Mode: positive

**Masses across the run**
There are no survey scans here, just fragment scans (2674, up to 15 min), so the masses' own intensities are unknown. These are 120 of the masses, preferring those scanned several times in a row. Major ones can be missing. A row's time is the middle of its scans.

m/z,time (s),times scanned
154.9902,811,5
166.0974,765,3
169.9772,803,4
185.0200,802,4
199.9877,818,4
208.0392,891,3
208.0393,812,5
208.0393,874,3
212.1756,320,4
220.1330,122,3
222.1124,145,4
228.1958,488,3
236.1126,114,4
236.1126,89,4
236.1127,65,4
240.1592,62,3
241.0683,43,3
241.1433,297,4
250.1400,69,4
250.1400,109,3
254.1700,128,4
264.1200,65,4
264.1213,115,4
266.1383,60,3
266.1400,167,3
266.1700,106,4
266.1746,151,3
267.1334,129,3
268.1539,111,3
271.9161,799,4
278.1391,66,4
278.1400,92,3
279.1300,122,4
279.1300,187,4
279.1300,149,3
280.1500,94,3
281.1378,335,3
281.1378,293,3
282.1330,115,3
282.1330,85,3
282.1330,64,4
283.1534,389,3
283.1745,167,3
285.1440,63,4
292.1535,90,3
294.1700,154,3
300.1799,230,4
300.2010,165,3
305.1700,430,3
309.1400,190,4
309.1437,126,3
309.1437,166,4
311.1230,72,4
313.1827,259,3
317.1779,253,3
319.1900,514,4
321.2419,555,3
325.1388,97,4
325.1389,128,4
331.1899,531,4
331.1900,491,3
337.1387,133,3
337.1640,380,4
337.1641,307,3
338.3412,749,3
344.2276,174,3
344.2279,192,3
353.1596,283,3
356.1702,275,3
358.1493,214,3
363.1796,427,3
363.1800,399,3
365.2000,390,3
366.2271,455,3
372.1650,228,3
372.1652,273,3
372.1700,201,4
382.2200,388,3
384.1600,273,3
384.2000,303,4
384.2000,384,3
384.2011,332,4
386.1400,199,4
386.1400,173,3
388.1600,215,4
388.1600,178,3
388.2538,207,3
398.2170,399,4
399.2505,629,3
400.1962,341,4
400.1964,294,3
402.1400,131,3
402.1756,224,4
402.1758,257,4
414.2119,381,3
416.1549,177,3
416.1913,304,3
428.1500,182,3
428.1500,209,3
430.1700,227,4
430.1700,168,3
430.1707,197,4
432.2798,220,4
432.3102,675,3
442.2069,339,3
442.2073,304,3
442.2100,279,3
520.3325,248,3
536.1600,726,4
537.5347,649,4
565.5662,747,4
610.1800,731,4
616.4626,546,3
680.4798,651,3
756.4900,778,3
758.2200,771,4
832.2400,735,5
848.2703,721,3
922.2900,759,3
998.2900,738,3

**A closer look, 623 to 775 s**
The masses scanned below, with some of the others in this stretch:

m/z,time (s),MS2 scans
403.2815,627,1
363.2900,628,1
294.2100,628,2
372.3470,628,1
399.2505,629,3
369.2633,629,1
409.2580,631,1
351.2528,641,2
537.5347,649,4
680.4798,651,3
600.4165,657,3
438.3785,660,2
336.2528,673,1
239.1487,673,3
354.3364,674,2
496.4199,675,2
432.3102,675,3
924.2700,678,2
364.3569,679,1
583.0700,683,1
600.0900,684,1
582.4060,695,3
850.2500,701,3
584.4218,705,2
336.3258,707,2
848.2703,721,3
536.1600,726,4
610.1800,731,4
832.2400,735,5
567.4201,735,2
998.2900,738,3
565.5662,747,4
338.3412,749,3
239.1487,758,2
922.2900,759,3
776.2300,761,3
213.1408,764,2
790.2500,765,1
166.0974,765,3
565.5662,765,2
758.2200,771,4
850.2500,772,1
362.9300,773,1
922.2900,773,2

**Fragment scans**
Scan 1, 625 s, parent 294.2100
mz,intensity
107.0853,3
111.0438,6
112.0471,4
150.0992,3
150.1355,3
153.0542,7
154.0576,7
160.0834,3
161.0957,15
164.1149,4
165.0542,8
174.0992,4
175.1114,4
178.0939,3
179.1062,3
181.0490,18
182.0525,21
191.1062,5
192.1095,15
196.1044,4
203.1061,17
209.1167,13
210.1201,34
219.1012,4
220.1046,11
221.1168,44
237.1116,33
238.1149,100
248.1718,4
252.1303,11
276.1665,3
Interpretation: No confident formula. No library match.

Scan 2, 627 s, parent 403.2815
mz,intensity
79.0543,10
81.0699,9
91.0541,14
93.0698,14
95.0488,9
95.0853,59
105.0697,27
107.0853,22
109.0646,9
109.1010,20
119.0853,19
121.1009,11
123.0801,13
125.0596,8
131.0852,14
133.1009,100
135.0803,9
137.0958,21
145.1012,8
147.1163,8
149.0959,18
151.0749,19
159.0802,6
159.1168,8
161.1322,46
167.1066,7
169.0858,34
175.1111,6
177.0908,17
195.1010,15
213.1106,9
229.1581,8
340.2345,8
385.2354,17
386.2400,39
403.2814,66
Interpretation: Low-mass fragments fit 161.1322 C12H17+, 137.0958 C9H13O+, 107.0853 C8H11+, 105.0697 C8H9+, 95.0853 C7H11+. No confident formula. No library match.

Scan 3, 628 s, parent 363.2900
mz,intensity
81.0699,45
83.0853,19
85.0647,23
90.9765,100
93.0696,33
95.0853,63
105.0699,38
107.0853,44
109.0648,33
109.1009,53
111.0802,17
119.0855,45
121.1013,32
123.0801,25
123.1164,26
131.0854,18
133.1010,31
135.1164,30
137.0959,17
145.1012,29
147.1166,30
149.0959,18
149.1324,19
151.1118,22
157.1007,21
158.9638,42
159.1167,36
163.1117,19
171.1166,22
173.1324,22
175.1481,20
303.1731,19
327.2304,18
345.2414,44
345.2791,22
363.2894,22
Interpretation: Mass differences fit H2O to 345.2791. Assigned ions: 119.0855 C9H11+, 109.1009 C8H13+, 95.0853 C7H11+, 81.0699 C6H9+. Best ion formula, uncertain: C23H39O3+. Estimated probability 0.74.

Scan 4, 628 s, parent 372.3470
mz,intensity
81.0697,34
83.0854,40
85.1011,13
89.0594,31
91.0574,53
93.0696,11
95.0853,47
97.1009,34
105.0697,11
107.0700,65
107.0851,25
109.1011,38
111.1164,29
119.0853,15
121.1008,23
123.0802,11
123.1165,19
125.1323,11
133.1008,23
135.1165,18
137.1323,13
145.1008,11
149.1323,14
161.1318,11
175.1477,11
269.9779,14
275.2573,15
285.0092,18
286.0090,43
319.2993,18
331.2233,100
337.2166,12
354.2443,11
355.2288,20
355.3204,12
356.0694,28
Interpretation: Mass differences fit NH3 to 355.3204. Fragments: 109.1011 C8H13+, 107.0700 C4H11O3+, 97.1009 C7H13+, 95.0853 C7H11+, 83.0854 C6H11+, 81.0697 C6H9+. Likely formula C22H42O3 ([M+NH4]+, ion C22H46NO3+). Estimated probability 0.86.

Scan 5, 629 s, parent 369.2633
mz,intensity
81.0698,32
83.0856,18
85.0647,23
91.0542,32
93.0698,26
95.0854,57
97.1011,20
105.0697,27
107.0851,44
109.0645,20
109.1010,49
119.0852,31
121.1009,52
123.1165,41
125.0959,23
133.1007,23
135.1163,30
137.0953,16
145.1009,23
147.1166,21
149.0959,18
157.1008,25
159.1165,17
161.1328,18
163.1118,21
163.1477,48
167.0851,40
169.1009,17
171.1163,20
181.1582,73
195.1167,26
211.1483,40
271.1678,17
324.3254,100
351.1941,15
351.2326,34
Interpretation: The ion is C21H37O5+. This ion alone may not settle the call. Estimated probability 0.97.

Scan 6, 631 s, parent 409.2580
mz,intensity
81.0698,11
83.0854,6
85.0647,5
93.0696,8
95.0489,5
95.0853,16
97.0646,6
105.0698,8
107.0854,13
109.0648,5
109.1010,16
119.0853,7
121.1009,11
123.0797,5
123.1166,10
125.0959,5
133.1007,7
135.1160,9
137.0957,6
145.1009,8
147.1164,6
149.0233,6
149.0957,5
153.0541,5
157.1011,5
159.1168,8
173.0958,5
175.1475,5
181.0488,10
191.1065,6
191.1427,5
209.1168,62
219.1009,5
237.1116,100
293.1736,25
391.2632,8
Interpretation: Likely formula C23H36O6 ([M+H]+, ion C23H37O6+). Estimated probability 0.85.

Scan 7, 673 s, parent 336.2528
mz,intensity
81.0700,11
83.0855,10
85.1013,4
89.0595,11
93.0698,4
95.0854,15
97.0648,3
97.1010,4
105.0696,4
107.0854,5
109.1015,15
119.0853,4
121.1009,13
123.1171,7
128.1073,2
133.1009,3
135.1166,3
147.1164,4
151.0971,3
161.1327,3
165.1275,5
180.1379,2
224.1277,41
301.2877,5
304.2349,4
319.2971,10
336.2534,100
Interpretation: Best ion formula, uncertain: C20H34NO3+. Estimated probability 0.76.

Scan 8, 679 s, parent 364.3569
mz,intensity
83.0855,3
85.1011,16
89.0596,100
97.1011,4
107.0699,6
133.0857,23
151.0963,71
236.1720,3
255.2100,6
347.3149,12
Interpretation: Best ion formula, uncertain: C24H46NO+. This spectrum alone may not be enough to confirm it. Some main peaks are unassigned, so the spectrum may be mixed.

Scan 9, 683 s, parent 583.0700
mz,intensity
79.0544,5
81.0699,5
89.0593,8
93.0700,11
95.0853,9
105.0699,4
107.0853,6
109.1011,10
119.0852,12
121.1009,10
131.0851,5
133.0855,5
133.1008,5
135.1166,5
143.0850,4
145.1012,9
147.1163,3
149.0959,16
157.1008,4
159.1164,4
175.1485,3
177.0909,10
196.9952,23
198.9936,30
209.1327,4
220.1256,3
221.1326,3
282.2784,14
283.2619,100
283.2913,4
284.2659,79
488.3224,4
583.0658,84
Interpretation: Low-mass fragments fit 149.0959 C10H13O+, 119.0852 C9H11+, 109.1011 C8H13+, 95.0853 C7H11+, 93.0700 C7H9+. No confident formula. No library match.

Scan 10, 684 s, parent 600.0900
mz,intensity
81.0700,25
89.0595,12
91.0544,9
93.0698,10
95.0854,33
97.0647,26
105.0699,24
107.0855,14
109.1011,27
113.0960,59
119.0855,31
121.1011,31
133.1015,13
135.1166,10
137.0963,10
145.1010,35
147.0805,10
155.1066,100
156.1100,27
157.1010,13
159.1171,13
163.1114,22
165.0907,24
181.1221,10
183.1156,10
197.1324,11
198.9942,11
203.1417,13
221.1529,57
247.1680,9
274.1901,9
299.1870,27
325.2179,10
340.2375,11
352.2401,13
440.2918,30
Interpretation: Low-mass fragments fit 155.1066 C9H15O2+, 119.0855 C9H11+, 113.0960 C7H13O+, 109.1011 C8H13+, 95.0854 C7H11+. No confident formula. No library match.

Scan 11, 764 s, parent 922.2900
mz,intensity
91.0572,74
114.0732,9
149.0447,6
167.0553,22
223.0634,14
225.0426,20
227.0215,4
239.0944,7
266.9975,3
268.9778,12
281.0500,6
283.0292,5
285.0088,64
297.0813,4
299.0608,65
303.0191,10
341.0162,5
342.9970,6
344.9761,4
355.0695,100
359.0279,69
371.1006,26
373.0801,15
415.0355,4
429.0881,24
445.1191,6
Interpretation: Likely siloxane background ion. Estimated probability 0.95.

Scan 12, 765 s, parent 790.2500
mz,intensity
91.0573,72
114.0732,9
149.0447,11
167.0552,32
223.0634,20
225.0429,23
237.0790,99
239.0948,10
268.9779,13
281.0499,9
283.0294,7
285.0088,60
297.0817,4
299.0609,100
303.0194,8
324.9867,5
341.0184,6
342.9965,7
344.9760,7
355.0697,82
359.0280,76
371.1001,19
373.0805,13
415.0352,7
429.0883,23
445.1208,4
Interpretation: Likely siloxane background ion. Estimated probability 0.95.

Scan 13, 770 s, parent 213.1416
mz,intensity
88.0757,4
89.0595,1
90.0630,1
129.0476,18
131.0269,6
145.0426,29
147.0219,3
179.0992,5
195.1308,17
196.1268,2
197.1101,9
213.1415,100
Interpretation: Mass differences fit H2O to 195.1308. No confident formula. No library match.

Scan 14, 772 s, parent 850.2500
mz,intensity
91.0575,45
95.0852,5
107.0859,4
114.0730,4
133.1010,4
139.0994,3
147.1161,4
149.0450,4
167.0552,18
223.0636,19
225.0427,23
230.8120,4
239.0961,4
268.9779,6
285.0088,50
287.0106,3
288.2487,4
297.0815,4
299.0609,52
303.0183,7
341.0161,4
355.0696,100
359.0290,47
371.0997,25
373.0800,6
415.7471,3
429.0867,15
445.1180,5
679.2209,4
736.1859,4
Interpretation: Likely siloxane background ion. Estimated probability 0.95.

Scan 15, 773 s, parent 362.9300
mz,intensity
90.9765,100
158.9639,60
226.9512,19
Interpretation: Likely salt cluster ion. Estimated probability 0.97.

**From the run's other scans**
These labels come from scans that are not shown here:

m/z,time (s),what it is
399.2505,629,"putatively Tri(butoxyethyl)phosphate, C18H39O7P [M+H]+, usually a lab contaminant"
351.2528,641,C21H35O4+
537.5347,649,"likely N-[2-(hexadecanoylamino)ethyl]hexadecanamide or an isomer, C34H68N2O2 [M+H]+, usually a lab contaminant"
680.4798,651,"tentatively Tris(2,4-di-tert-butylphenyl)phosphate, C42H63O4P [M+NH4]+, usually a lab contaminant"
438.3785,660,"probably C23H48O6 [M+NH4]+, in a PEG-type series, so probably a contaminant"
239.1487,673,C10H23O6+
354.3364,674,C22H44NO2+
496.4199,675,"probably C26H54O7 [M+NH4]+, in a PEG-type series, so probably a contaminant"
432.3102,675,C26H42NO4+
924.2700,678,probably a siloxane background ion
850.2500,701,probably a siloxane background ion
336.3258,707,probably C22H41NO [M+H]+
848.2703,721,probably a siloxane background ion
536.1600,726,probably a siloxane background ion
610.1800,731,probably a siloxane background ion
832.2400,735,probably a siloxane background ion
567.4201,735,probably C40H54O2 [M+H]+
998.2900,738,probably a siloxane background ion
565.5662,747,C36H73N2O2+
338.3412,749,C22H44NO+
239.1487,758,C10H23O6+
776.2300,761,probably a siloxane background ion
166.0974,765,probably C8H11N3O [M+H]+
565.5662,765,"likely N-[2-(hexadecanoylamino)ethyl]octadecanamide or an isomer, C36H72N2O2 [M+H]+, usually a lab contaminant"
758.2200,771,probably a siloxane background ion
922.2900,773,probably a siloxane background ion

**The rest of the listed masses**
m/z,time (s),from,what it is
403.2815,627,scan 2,unassigned
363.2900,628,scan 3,tentatively C23H39O3+
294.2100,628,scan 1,unassigned
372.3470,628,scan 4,probably C22H42O3 [M+NH4]+
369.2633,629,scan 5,probably C21H37O5+
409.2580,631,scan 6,probably C23H36O6 [M+H]+
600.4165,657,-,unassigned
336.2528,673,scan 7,tentatively C20H34NO3+
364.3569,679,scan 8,tentatively C24H46NO+ (the spectrum may be mixed)
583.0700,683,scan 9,unassigned
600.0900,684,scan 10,unassigned
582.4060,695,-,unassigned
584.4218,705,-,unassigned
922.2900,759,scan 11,probably a siloxane background ion
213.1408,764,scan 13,unassigned
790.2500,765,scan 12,probably a siloxane background ion
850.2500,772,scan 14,probably a siloxane background ion
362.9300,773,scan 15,probably a salt cluster ion